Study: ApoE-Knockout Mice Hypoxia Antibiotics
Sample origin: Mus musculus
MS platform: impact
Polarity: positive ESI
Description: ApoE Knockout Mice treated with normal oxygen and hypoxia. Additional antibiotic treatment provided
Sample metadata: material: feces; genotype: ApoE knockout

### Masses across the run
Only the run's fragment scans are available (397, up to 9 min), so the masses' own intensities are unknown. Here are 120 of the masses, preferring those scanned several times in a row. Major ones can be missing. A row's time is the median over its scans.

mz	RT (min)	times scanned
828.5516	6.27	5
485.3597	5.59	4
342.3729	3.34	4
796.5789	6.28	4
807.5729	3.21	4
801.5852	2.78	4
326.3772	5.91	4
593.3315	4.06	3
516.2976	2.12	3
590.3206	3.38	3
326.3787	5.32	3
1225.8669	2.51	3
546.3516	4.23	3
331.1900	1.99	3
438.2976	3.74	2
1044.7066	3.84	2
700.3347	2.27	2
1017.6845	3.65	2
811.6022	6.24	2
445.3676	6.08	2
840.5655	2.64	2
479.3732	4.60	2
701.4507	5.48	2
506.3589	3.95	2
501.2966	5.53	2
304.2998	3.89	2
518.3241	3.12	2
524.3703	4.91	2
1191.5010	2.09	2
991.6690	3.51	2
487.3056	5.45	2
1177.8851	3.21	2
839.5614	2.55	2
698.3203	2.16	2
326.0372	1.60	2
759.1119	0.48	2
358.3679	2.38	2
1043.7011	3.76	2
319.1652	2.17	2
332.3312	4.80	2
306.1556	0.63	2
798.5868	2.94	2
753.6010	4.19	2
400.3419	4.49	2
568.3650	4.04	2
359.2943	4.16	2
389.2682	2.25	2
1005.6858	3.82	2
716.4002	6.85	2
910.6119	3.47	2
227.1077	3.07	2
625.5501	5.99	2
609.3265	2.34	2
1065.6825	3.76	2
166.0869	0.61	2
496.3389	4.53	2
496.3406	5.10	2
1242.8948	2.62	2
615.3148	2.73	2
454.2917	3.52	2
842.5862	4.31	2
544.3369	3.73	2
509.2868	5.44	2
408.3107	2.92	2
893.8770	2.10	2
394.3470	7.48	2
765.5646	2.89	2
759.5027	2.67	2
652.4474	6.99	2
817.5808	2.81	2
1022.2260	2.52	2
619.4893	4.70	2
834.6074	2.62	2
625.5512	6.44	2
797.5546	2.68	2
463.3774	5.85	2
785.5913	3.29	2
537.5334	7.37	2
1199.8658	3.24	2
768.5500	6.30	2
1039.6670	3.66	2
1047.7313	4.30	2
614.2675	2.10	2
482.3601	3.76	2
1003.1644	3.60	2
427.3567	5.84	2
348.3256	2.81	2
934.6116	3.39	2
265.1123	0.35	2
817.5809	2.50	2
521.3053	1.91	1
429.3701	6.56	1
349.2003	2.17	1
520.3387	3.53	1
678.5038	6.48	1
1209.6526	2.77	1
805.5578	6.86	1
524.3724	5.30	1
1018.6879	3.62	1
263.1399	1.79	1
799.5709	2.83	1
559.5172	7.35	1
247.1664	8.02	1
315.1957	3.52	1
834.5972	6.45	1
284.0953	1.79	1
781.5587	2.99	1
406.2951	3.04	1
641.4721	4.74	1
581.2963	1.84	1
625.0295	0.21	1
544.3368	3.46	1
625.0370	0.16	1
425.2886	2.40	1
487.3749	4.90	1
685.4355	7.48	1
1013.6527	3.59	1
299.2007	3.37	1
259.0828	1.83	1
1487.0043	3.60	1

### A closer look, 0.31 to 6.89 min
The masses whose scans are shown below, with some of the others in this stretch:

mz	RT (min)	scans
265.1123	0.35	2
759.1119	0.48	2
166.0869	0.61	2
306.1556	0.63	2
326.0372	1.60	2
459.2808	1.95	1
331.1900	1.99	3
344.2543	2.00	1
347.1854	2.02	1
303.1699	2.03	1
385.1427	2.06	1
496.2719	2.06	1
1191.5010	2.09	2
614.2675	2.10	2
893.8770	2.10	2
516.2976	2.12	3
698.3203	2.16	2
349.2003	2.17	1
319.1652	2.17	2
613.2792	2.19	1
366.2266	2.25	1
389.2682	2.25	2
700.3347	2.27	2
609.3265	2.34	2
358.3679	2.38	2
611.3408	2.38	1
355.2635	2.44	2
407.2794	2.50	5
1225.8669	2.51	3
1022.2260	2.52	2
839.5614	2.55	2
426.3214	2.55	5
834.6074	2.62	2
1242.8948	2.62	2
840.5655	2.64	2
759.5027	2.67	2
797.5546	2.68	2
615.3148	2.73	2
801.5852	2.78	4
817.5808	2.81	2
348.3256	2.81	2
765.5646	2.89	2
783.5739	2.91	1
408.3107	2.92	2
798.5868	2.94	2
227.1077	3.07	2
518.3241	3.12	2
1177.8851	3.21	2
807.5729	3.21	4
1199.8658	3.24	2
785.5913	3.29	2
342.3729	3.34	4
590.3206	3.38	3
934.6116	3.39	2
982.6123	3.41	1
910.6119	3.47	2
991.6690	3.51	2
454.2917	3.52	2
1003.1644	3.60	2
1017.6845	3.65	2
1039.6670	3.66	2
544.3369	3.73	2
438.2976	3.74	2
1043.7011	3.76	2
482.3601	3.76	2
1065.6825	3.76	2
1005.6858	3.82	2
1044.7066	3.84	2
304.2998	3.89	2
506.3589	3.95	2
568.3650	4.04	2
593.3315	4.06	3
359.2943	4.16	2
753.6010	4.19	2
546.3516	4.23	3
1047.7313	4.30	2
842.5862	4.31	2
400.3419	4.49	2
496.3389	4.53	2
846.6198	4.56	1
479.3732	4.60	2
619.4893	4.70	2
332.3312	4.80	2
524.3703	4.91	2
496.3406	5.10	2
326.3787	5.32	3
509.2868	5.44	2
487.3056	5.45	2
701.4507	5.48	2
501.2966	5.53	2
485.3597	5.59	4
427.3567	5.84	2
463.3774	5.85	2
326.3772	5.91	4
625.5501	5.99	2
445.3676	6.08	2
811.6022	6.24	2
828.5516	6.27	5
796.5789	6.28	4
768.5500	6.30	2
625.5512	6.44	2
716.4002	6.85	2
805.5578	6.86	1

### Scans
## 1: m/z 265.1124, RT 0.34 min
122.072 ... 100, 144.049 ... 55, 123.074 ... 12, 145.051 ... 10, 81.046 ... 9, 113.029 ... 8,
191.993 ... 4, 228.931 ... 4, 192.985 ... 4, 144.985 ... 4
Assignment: Composition C12H17N4OS+; not identified further. Estimated probability 0.97. Class: Diazines. This scan alone may not settle the call.
Assigned peaks:
- 144.049 C6H10NOS+
- 122.072 C6H8N3+

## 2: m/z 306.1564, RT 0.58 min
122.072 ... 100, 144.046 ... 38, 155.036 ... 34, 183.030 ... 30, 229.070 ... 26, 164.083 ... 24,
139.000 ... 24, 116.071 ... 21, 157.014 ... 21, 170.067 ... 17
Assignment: Best ion formula, uncertain: C13H24NO7+. This scan alone may not settle the call. Estimated probability 0.72.
Assigned peaks:
- 229.070 C10H13O6+
- 170.067 C4H12NO6+
- 157.014 C6H5O5+
- 116.071 C5H10NO2+

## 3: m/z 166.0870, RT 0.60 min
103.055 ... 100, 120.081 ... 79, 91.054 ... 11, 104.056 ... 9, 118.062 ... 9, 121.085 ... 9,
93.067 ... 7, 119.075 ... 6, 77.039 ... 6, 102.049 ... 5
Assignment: [M+H]+ of C9H11NO2; best candidate, uncertain: Phenylalanine, NC(Cc1ccccc1)C(=O)O. Estimated probability 0.66.
Assigned peaks:
- 120.081 C8H10N+
- 103.055 C8H7+
- 91.054 C7H7+
- 77.039 C6H5+
Structure candidates for C9H11NO2 [M+H]+, most likely first:
- Phenylalanine, NC(Cc1ccccc1)C(=O)O (0.66)
- not listed (0.34)

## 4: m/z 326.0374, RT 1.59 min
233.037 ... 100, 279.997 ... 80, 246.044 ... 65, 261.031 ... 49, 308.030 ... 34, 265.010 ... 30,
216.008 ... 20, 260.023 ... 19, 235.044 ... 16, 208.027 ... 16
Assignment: Likely Urothion, CSc1c(C(O)CO)sc2nc3nc(N)[nH]c(=O)c3nc12 (C11H11N5O3S2, [M+H]+). Estimated probability 0.83.
Assigned peaks:
- 308.030 C11H10N5O2S2+
- 279.997 C9H6N5O2S2+
- 260.023 C10H6N5O2S+
- 246.044 C10H8N5OS+
Structure candidates for C11H11N5O3S2 [M+H]+, most likely first:
- Urothion, CSc1c(C(O)CO)sc2nc3nc(N)[nH]c(=O)c3nc12 (0.83)
- not listed (0.17)

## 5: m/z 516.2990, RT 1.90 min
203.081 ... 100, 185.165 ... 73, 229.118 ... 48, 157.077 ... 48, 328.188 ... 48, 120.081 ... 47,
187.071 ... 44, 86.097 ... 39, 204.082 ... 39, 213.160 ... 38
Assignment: Best ion formula, uncertain: C26H46NO7S+. This scan alone may not settle the call. Some main peaks are unassigned, so the spectrum may be mixed.

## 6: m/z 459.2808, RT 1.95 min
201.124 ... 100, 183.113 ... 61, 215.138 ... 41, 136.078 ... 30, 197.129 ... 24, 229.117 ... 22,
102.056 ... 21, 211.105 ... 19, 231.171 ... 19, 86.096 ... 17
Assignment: Best ion formula, uncertain: C21H39N4O7+. This scan alone may not settle the call. Estimated probability 0.69.
Assigned peaks:
- 231.171 C11H23N2O3+
- 215.138 C10H19N2O3+
- 211.105 C5H15N4O5+
- 201.124 C9H17N2O3+
- 197.129 C10H17N2O2+
- 183.113 C9H15N2O2+
- 102.056 C4H8NO2+
- 86.096 C5H12N+

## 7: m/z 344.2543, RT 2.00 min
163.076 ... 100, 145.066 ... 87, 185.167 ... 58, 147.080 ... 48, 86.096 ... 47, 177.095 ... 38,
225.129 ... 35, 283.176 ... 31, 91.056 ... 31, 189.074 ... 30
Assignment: Best ion formula, uncertain: C17H34N3O4+. This scan alone may not settle the call. Estimated probability 0.74.
Assigned peaks:
- 185.167 C10H21N2O+
- 163.076 C10H11O2+
- 147.080 C10H11O+
- 145.066 C10H9O+
- 91.056 C7H7+
- 86.096 C5H12N+

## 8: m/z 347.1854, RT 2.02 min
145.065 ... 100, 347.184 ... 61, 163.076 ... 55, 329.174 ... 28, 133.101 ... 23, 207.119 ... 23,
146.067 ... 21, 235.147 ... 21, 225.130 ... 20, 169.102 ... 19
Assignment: Low-mass fragments fit 169.102 C13H13+. No confident formula. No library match.

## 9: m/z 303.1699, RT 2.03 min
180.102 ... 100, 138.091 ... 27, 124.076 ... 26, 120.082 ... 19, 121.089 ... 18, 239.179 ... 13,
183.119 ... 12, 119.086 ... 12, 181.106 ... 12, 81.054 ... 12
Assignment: Best ion formula, uncertain: C17H23N2O3+. Estimated probability 0.66.
Assigned peaks:
- 180.102 C10H14NO2+
- 138.091 C8H12NO+
- 124.076 C7H10NO+
- 120.082 C8H10N+
- 119.086 C9H11+

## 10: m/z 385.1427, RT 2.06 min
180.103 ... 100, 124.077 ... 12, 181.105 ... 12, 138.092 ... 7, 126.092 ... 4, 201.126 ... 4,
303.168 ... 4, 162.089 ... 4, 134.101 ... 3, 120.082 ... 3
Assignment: Best ion formula, uncertain: C17H25N2O6S+. This scan alone may not settle the call. Estimated probability 0.71.
Assigned peaks:
- 180.103 C10H14NO2+
- 138.092 C8H12NO+
- 126.092 C7H12NO+
- 124.077 C7H10NO+

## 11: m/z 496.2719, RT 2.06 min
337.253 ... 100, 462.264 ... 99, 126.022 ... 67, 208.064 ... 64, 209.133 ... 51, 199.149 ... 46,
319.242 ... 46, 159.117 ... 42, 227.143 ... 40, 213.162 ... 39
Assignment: Likely CC(CCC(=O)NCCS(=O)(=O)O)C1CCC2C3C(O)CC4CC(O)CCC4(C)C3CC(=O)C12C or a close isomer (C26H43NO7S, [M+H-H2O]+). Estimated probability 0.75.
Assigned peaks:
- 337.253 C24H33O+
- 319.242 C24H31+
- 227.143 C16H19O+
- 209.133 C16H17+
- 208.064 C7H14NO4S+
- 199.149 C15H19+
- 159.117 C12H15+
- 126.022 C2H8NO3S+

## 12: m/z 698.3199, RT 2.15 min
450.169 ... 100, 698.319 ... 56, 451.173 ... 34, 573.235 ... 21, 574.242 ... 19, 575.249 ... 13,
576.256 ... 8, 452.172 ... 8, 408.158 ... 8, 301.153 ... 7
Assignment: Likely formula C35H47N5O8S ([M+H]+, ion C35H48N5O8S+). Estimated probability 0.74.
Structure candidates for C35H47N5O8S [M+H]+, most likely first:
- C=CC1=C(C)C(Cc2[nH]c(Cc3[nH]c(CC4NC(=O)C(CC)=C4C)c(C)c3CCC(=O)O)c(CCC(=O)NCCS(=O)(=O)O)c2C)NC1=O (in silico) (0.15)
- not listed (0.85)

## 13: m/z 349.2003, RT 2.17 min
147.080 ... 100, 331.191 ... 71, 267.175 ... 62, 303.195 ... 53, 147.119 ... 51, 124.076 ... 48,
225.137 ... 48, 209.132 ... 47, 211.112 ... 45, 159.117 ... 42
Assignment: Likely formula C20H28O5 ([M+H]+, ion C20H29O5+). Estimated probability 0.82.
Assigned peaks:
- 331.191 C20H27O4+
- 303.195 C19H27O3+
- 267.175 C19H23O+
- 159.117 C12H15+
- 147.080 C10H11O+
Structure candidates for C20H28O5 [M+H]+, most likely first:
- C=C1C(=O)C23CCC4C(C)(C(=O)O)CCCC4(C)C2(O)C(O)CC1C3 (0.07)
- CC1(C(=O)CO)CCC2(C)C(CCC3(C)C2C=C(O)C(=O)C32CO2)C1 (0.04)
- not listed (0.89)

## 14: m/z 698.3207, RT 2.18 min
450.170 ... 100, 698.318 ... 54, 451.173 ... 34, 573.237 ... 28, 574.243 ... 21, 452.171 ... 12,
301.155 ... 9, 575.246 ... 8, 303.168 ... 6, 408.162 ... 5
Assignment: Likely formula C35H47N5O8S ([M+H]+, ion C35H48N5O8S+). Estimated probability 0.74.
Assigned peaks:
- 698.318 C35H48N5O8S+ (precursor)
- 573.237 C28H37N4O7S+
- 452.171 C25H26NO7+
- 303.168 C12H23N4O5+
Structure candidates for C35H47N5O8S [M+H]+, most likely first:
- C=CC1=C(C)C(Cc2[nH]c(Cc3[nH]c(CC4NC(=O)C(CC)=C4C)c(C)c3CCC(=O)O)c(CCC(=O)NCCS(=O)(=O)O)c2C)NC1=O (in silico) (0.15)
- not listed (0.85)

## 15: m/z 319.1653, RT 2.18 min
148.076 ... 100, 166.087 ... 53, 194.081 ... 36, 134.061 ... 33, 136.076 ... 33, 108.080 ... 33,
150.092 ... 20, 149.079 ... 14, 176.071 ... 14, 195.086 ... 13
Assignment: Best ion formula, uncertain: C17H23N2O4+. Estimated probability 0.88.
Assigned peaks:
- 194.081 C10H12NO3+
- 176.071 C10H10NO2+
- 166.087 C9H12NO2+
- 150.092 C9H12NO+
- 148.076 C9H10NO+
- 136.076 C8H10NO+
- 134.061 C8H8NO+
- 108.080 C7H10N+

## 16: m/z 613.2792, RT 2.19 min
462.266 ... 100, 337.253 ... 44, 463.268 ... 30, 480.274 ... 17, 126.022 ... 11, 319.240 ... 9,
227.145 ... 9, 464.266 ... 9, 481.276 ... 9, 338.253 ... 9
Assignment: Tentatively 3-Sulfocholyltaurine, CC(CCC(=O)NCCS(=O)(=O)O)C1CCC2C3C(O)CC4CC(OS(=O)(=O)O)CCC4(C)C3CC(O)C12C or a related isomer (C26H45NO10S2, [M+NH4]+). Estimated probability 0.52. Class: Steroids and steroid derivatives.
Assigned peaks:
- 227.145 C16H19O+
- 126.022 C2H8NO3S+
Structure candidates for C26H45NO10S2 [M+NH4]+, most likely first:
- 3-Sulfocholyltaurine, CC(CCC(=O)NCCS(=O)(=O)O)C1CCC2C3C(O)CC4CC(OS(=O)(=O)O)CCC4(C)C3CC(O)C12C (0.28)
- CC(CCC(=O)NCCS(=O)(=O)O)C1CCC2C3C(OS(=O)(=O)O)CC4CC(O)CCC4(C)C3CC(O)C12C (0.14)
- CC(CCC(=O)NCCS(=O)(=O)O)C1CCC2C3C(O)CC4CC(O)CCC4(C)C3CC(OS(=O)(=O)O)C12C (in silico) (0.03)
- not listed (0.55)

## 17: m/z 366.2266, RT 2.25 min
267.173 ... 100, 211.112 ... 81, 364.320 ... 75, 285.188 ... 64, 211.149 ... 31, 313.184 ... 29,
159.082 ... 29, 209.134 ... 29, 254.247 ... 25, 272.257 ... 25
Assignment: Best ion formula, uncertain: C20H32NO5+. Some main peaks are unassigned, so the spectrum may be mixed.

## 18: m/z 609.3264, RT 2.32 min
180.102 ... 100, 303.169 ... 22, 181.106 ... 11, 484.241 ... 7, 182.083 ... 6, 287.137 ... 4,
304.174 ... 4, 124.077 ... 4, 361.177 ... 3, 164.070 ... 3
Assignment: Likely formula C33H44N4O7 ([M+H]+, ion C33H45N4O7+). Estimated probability 0.86. Class: Tetrapyrroles and derivatives.
Assigned peaks:
- 287.137 C11H19N4O5+
- 182.083 C9H12NO3+
- 180.102 C10H14NO2+

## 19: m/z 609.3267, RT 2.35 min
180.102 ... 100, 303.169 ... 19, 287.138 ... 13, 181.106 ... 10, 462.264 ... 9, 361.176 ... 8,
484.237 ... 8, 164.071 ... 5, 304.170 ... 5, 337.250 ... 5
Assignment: Likely formula C33H44N4O7 ([M+H]+, ion C33H45N4O7+). Estimated probability 0.81. Class: Tetrapyrroles and derivatives.
Assigned peaks:
- 337.250 C19H33N2O3+
- 180.102 C10H14NO2+
- 164.071 C9H10NO2+

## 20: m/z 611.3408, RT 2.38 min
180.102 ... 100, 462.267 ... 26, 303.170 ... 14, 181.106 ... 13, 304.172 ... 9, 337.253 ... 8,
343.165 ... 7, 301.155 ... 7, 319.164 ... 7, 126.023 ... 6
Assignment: Best ion formula, uncertain: C33H47N4O7+. Estimated probability 0.62.
Assigned peaks:
- 462.267 C29H36NO4+
- 337.253 C24H33O+
- 304.172 C21H22NO+
- 303.170 C17H23N2O3+
- 301.155 C17H21N2O3+
- 180.102 C10H14NO2+
Structure candidates for C33H46N4O7 [M+H]+, most likely first:
- CCC1C(C=C2NC(Cc3[nH]c(CC4NC(=O)C(C(C)O)=C4C)c(C)c3CCC(=O)O)=C(CCC(=O)O)C2C)NC(=O)C1C (0.06)
- CC=C1C(O)NC(Cc2[nH]c(C=c3[nH]c(=C(O)C4NC(=O)C(C)C4CC)c(C)c3CCC(=O)O)c(CCC(=O)O)c2C)C1C (0.05)
- CCC1=C(C)C(Cc2[nH]c(Cc3[nH]c(CC4NC(O)C(C)C4CC)c(C)c3CCC(=O)O)c(CCC(=O)O)c2CO)=NC1=O (0.03)
- not listed (0.86)

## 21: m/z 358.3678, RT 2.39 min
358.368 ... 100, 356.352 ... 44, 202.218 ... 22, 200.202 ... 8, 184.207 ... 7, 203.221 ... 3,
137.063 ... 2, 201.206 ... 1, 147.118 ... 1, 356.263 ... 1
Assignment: Likely formula C22H48NO2 ([M]+, ion C22H48NO2+).

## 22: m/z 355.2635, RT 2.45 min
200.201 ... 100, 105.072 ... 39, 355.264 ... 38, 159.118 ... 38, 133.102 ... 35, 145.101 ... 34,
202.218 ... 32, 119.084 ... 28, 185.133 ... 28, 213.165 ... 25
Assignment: Composition C24H35O2+; not identified further. Estimated probability 0.99. Class: Steroids and steroid derivatives. May be an in-source fragment.
Assigned peaks:
- 355.264 C24H35O2+ (precursor)
- 213.165 C16H21+
- 185.133 C14H17+
- 159.118 C12H15+
- 145.101 C11H13+
- 133.102 C10H13+

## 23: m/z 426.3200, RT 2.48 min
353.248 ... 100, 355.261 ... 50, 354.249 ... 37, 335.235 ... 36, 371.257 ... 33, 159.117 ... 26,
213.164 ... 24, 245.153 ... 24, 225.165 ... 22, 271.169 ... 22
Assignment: Composition C24H44NO5+; not identified further. Some main peaks are unassigned, so the spectrum may be mixed.

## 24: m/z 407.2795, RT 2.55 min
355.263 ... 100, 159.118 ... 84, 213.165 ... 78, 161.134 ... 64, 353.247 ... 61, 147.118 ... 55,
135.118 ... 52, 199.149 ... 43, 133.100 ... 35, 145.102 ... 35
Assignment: Composition C24H39O5+; not identified further. Estimated probability 1.00. Class: Steroids and steroid derivatives.
Assigned peaks:
- 353.247 C24H33O2+
- 213.165 C16H21+
- 199.149 C15H19+
- 161.134 C12H17+
- 159.118 C12H15+
- 147.118 C11H15+
- 145.102 C11H13+
- 135.118 C10H15+
- 133.100 C10H13+

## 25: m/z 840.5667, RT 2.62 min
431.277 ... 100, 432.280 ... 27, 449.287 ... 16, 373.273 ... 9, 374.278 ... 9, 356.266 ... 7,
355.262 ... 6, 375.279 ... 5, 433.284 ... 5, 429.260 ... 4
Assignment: Best ion formula, uncertain: C48H80NaO10+. The selected precursor is its M+1 isotope peak. Estimated probability 0.89.

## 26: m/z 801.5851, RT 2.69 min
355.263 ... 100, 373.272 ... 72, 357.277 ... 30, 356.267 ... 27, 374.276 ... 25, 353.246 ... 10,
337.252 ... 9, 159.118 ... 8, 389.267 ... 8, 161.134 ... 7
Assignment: Best ion formula, uncertain: C48H81O9+. This scan alone may not settle the call. Estimated probability 0.74.
Assigned peaks:
- 389.267 C24H37O4+
- 373.272 C24H37O3+
- 355.263 C24H35O2+
- 353.246 C24H33O2+
- 337.252 C24H33O+
- 161.134 C12H17+
- 159.118 C12H15+

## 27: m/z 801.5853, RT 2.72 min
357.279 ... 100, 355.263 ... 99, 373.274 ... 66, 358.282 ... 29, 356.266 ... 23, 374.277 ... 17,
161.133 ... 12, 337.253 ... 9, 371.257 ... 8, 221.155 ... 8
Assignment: Best ion formula, uncertain: C48H81O9+. This scan alone may not settle the call. Estimated probability 0.74.
Assigned peaks:
- 373.274 C24H37O3+
- 371.257 C24H35O3+
- 357.279 C24H37O2+
- 355.263 C24H35O2+
- 337.253 C24H33O+
- 221.155 C14H21O2+
- 161.133 C12H17+

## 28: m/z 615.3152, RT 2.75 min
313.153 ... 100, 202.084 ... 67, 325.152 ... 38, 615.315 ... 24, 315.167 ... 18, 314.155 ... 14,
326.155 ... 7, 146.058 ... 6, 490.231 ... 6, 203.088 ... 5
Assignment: Likely Urobilinogen, CCC1=C(C)C(Cc2[nH]c(Cc3[nH]c(CC4NC(=O)C(C)=C4CC)c(C)c3CCC(=O)O)c(CCC(=O)O)c2C)NC1=O (C33H44N4O6, [M+Na]+). Estimated probability 0.71. Class: Tetrapyrroles and derivatives.
Assigned peaks:
- 615.315 C33H44N4NaO6+ (precursor)
- 202.084 C10H13NNaO2+
- 146.058 C7H9NNaO+
Structure candidates for C33H44N4O6 [M+Na]+, most likely first:
- Urobilinogen, CCC1=C(C)C(Cc2[nH]c(Cc3[nH]c(CC4NC(=O)C(C)=C4CC)c(C)c3CCC(=O)O)c(CCC(=O)O)c2C)NC1=O (0.71)
- CCC1=C(C)C(Cc2[nH]c(Cc3[nH]c(CC4NC(=O)C(CC)=C4C)c(C)c3CCC(=O)O)c(CCC(=O)O)c2C)NC1=O (0.08)
- not listed (0.21)

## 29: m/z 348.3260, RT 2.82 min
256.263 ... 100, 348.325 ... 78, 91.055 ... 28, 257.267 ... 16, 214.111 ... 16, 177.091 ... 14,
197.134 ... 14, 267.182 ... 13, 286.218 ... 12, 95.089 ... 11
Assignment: Best ion formula, uncertain: C23H42NO+. Estimated probability 0.59.
Assigned peaks:
- 348.325 C23H42NO+ (precursor)
- 256.263 C16H34NO+
- 91.055 C7H7+

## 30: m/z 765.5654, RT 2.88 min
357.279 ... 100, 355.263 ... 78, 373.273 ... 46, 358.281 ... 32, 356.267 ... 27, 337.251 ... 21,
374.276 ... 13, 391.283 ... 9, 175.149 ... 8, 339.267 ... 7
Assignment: Best ion formula, uncertain: C48H77O7+. Estimated probability 0.76.
Assigned peaks:
- 391.283 C24H39O4+
- 373.273 C24H37O3+
- 357.279 C24H37O2+
- 355.263 C24H35O2+
- 339.267 C24H35O+
- 337.251 C24H33O+
- 175.149 C13H19+

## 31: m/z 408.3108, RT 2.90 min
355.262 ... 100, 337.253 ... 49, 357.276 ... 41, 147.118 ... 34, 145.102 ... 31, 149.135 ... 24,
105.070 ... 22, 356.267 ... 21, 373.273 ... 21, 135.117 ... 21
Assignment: Tentatively 7alpha-hydroxy-3-oxo-5beta-cholan-24-oate, CC(CCC(=O)O)C1CCC2C3C(O)CC4CC(=O)CCC4(C)C3CCC12C or a related isomer (C24H38O4, [M+NH4]+). Estimated probability 0.64. Class: Steroids and steroid derivatives.
Assigned peaks:
- 373.273 C24H37O3+
- 355.262 C24H35O2+
- 337.253 C24H33O+
- 147.118 C11H15+
- 145.102 C11H13+
- 135.117 C10H15+
- 105.070 C8H9+
Structure candidates for C24H38O4 [M+NH4]+, most likely first:
- 7alpha-hydroxy-3-oxo-5beta-cholan-24-oate, CC(CCC(=O)O)C1CCC2C3C(O)CC4CC(=O)CCC4(C)C3CCC12C (0.38)
- 12alpha-hydroxy-3-oxo-5beta-cholan-24-oate, CC(CCC(=O)O)C1CCC2C3CCC4CC(=O)CCC4(C)C3CC(O)C12C (0.24)
- 3beta-Hydroxy-11-oxo-5beta-cholan-24-oic Acid, CC(CCC(=O)O)C1CCC2C3CCC4CC(O)CCC4(C)C3C(=O)CC12C (0.06)
- CC(CCC(=O)O)C1CCC2C3CC(=O)C4CC(O)CCC4(C)C3CCC12C (0.05)
- not listed (0.27)

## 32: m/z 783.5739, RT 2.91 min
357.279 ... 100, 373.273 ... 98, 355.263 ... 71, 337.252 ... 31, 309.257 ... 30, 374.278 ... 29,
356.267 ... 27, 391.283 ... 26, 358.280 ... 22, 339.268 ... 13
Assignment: Tentatively CC(CCC(=O)O)C1CCC2C3C(O)CC4CC(OC(=O)CCC(C)C5CCC6C7C(O)CC8CC(O)CCC8(C)C7CC(O)C56C)CCC4(C)C3CCC12C or a related isomer (C48H78O8, [M+H]+). Estimated probability 0.51.
Assigned peaks:
- 391.283 C24H39O4+
- 373.273 C24H37O3+
- 357.279 C24H37O2+
- 355.263 C24H35O2+
- 339.268 C24H35O+
- 337.252 C24H33O+
- 309.257 C23H33+
Structure candidates for C48H78O8 [M+H]+, most likely first:
- CC(CCC(=O)O)C1CCC2C3C(O)CC4CC(OC(=O)CCC(C)C5CCC6C7C(O)CC8CC(O)CCC8(C)C7CC(O)C56C)CCC4(C)C3CCC12C (0.38)
- CC(CCC(=O)OC1CCC2(C)C(C1)CC(O)C1C2CC(O)C2(C)C(C(C)CCC(=O)O)CCC12)C1CCC2C3CCC4CC(O)CCC4(C)C3CC(O)C12C (0.10)
- CC(CCC(=O)OC1CCC2(C)C(C1)CC(O)C1C2CC(O)C2(C)C(C(C)CCC(=O)O)CCC12)C1CCC2C3C(O)CC4CC(O)CCC4(C)C3CCC12C (0.07)
- not listed (0.45)

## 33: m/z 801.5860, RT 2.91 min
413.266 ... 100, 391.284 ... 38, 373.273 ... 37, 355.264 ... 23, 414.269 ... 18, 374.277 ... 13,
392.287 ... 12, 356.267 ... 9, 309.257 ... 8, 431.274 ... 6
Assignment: Best ion formula, uncertain: C48H81O9+. This ion alone may not settle the call.

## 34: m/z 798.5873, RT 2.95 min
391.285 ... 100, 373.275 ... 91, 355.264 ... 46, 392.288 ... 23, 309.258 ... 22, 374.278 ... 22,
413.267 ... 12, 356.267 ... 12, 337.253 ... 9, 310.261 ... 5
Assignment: Elutes with scan 31, and together they fit one molecule, C24H38O4, as [M+NH4]+ there and [2M+NH4]+ here. The ion is then C48H80NO8+.
Assigned peaks:
- 413.267 C26H37O4+
- 391.285 C24H39O4+
- 373.275 C24H37O3+
- 355.264 C24H35O2+
- 337.253 C24H33O+
- 309.258 C23H33+

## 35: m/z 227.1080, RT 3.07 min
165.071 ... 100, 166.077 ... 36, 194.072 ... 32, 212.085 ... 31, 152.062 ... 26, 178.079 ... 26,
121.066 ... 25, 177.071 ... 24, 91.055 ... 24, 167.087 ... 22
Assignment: [M+H]+ of C15H14O2; best candidate, uncertain: Pinosylvin methyl ether, COc1cc(O)cc(C=Cc2ccccc2)c1. Estimated probability 0.62. Class: Stilbenes.
Assigned peaks:
- 177.071 C14H9+
- 167.087 C13H11+
- 165.071 C13H9+
- 121.066 C8H9O+
- 91.055 C7H7+
Structure candidates for C15H14O2 [M+H]+, most likely first:
- Pinosylvin methyl ether, COc1cc(O)cc(C=Cc2ccccc2)c1 (0.62)
- 5-methoxy-2-[(E)-2-phenylethenyl]phenol, COc1ccc(C=Cc2ccccc2)c(O)c1 (0.06)
- not listed (0.32)

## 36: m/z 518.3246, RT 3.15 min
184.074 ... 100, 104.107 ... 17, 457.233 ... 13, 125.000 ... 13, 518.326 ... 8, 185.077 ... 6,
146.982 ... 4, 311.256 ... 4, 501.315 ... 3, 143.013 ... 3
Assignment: Likely formula C26H48NO7P ([M+H]+, ion C26H49NO7P+). Estimated probability 0.82. Class: Glycerophospholipids.
Assigned peaks:
- 518.326 C26H49NO7P+ (precursor)
- 311.256 C19H35O3+
- 184.074 C5H15NO4P+
- 125.000 C2H6O4P+
- 104.107 C5H14NO+

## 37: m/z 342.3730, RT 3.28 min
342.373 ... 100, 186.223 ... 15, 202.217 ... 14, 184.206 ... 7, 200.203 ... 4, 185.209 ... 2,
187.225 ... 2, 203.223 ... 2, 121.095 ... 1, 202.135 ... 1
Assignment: Best ion formula, uncertain: C22H48NO+. This scan alone may not settle the call. Estimated probability 0.85.
Assigned peaks:
- 342.373 C22H48NO+ (precursor)
- 202.217 C12H28NO+
- 200.203 C12H26NO+
- 186.223 C12H28N+
- 184.206 C12H26N+

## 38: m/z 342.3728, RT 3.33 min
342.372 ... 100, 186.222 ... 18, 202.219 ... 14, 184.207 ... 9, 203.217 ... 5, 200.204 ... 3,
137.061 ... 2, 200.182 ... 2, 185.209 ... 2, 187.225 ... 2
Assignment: Best ion formula, uncertain: C22H48NO+. This scan alone may not settle the call. Estimated probability 0.85.
Assigned peaks:
- 202.219 C12H28NO+
- 186.222 C12H28N+
- 184.207 C12H26N+

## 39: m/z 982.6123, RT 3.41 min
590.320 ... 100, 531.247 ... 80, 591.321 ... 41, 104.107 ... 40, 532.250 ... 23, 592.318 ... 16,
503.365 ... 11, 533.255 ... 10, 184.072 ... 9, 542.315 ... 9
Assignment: Low-mass fragments fit 104.107 C5H14NO+. No confident formula. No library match.

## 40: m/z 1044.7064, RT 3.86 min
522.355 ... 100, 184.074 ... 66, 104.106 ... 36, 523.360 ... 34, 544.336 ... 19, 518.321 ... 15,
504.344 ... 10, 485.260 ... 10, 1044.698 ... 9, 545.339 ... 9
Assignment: Best ion formula, uncertain: C52H105N2O14P2+. The selected precursor is its M+1 isotope peak.

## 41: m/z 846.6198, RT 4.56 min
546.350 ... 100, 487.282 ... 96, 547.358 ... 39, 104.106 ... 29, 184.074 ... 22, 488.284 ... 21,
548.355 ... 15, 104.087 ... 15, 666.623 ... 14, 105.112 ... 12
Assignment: Best ion formula, uncertain: C46H89NO10P+. Estimated probability 0.54.
Assigned peaks:
- 666.623 C45H80NO2+
- 547.358 C25H56O10P+
- 487.282 C25H44O7P+
- 184.074 C5H15NO4P+
- 104.106 C5H14NO+

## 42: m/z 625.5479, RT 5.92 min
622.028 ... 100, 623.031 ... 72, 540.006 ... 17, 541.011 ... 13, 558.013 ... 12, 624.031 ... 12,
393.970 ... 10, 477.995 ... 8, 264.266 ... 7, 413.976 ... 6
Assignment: Composition C37H73N2O5+; not identified further. Some main peaks are unassigned, so the spectrum may be mixed.

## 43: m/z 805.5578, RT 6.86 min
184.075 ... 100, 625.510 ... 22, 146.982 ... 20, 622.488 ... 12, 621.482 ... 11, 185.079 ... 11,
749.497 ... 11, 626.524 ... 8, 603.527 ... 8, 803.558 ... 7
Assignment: Tentatively the lipid PC 38:7 (C46H78NO8P, [M+H]+). The selected precursor is its M+1 isotope peak. Estimated probability 0.68.

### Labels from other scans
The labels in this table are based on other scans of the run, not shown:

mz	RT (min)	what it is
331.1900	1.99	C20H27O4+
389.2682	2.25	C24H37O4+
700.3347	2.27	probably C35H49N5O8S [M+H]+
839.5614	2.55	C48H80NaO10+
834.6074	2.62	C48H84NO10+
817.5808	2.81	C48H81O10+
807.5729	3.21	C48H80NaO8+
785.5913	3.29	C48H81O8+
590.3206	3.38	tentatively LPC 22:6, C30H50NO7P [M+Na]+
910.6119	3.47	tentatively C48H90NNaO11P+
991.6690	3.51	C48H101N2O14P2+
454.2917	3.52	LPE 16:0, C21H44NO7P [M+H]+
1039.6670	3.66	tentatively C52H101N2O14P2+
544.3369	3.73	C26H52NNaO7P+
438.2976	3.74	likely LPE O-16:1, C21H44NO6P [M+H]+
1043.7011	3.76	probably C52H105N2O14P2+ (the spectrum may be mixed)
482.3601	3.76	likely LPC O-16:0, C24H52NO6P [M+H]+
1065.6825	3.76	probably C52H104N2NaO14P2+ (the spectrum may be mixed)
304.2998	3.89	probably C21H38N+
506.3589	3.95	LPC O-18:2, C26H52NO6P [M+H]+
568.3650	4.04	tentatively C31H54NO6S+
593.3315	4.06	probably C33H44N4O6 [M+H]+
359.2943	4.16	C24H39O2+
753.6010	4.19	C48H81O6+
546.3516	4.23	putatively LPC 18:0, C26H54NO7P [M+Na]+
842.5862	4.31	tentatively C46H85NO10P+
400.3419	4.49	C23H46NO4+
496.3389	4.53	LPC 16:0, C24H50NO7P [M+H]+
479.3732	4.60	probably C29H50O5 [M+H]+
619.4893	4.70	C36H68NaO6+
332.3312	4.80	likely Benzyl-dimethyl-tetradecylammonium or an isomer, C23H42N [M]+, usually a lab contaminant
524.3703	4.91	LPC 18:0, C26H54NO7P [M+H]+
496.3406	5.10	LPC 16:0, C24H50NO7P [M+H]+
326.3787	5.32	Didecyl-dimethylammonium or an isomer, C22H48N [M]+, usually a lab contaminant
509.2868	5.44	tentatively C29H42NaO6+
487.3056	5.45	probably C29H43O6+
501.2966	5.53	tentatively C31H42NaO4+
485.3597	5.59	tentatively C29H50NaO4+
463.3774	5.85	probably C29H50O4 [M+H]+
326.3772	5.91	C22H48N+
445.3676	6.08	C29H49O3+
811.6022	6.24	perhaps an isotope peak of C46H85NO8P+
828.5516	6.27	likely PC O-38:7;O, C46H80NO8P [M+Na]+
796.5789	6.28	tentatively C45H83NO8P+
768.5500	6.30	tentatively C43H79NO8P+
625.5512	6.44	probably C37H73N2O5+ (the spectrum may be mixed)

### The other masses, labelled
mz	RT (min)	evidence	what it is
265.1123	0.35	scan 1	probably C12H17N4OS+
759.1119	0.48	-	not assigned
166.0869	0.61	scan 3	tentatively Phenylalanine, C9H11NO2 [M+H]+
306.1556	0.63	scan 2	tentatively C13H24NO7+
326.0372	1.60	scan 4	likely Urothion, C11H11N5O3S2 [M+H]+
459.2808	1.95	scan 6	tentatively C21H39N4O7+
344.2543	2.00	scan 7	tentatively C17H34N3O4+
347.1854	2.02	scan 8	not assigned
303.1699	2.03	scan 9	tentatively C17H23N2O3+
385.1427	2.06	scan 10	tentatively C17H25N2O6S+
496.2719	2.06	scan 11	likely CC(CCC(=O)NCCS(=O)(=O)O)C1CCC2C3C(O)CC4CC(O)CCC4(C)C3CC(=O)C12C or an isomer, C26H43NO7S [M+H-H2O]+
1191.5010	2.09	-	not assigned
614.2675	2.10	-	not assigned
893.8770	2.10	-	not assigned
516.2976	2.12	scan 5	tentatively C26H46NO7S+ (the spectrum may be mixed)
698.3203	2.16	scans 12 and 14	probably C35H47N5O8S [M+H]+
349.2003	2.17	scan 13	probably C20H28O5 [M+H]+
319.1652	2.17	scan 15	tentatively C17H23N2O4+
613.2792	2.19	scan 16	tentatively 3-Sulfocholyltaurine or an isomer, C26H45NO10S2 [M+NH4]+
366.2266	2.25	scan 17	tentatively C20H32NO5+ (the spectrum may be mixed)
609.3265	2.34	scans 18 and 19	probably C33H44N4O7 [M+H]+
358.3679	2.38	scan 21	probably C22H48NO2 [M]+
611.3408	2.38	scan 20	tentatively C33H47N4O7+
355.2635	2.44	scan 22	C24H35O2+
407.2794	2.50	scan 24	C24H39O5+
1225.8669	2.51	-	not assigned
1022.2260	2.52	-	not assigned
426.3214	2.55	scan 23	probably C24H44NO5+ (the spectrum may be mixed)
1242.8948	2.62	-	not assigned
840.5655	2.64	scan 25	perhaps an isotope peak of C48H80NaO10+
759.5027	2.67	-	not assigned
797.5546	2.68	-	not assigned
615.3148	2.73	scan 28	likely Urobilinogen, C33H44N4O6 [M+Na]+
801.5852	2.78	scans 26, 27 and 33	tentatively C48H81O9+
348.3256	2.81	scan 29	tentatively C23H42NO+
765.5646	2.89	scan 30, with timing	probably [M+H-H2O]+ of the molecule that gives 783.5739 (C48H78O8)
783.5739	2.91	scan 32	tentatively CC(CCC(=O)O)C1CCC2C3C(O)CC4CC(OC(=O)CCC(C)C5CCC6C7C(O)CC8CC(O)CCC8(C)C7CC(O)C56C)CCC4(C)C3CCC12C or an isomer, C48H78O8 [M+H]+
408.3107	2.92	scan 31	tentatively 7alpha-hydroxy-3-oxo-5beta-cholan-24-oate or an isomer, C24H38O4 [M+NH4]+
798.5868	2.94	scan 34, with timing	probably [2M+NH4]+ of the molecule that gives 408.3107 (tentatively 7alpha-hydroxy-3-oxo-5beta-cholan-24-oate or an isomer)
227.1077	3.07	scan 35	tentatively Pinosylvin methyl ether, C15H14O2 [M+H]+
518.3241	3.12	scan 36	probably C26H48NO7P [M+H]+
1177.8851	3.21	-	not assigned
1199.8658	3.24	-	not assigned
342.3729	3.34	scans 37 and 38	tentatively C22H48NO+
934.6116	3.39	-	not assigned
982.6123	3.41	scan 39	not assigned
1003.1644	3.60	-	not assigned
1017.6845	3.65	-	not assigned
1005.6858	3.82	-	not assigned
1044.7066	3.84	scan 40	perhaps an isotope peak of C52H105N2O14P2+
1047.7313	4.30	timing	probably [2M+H]+ of the molecule that gives 546.3516 (putatively LPC 18:0)
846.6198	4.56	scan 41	tentatively C46H89NO10P+
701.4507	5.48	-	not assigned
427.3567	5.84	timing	probably [M+H-2H2O]+ of the molecule that gives 463.3774 (C29H50O4)
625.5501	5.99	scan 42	probably C37H73N2O5+ (the spectrum may be mixed)
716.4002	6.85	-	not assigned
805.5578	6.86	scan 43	perhaps an isotope peak of C46H79NO8P+

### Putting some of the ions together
- At 2.91 min, 2 masses probably come from one molecule, tentatively CC(CCC(=O)O)C1CCC2C3C(O)CC4CC(OC(=O)CCC(C)C5CCC6C7C(O)CC8CC(O)CCC8(C)C7CC(O)C56C)CCC4(C)C3CCC12C or an isomer (C48H78O8): 783.5739 [M+H]+ and 765.5646 [M+H-H2O]+.
- At 2.92 min, 2 masses probably come from one molecule, tentatively 7alpha-hydroxy-3-oxo-5beta-cholan-24-oate or an isomer (C24H38O4): 408.3107 [M+NH4]+ and 798.5868 [2M+NH4]+.
- At 4.23 min, 2 masses probably come from one molecule, putatively LPC 18:0 (C26H54NO7P): 546.3516 [M+Na]+ and 1047.7313 [2M+H]+.
- At 5.85 min, 2 masses probably come from one molecule, C29H50O4: 463.3774 [M+H]+ and 427.3567 [M+H-2H2O]+.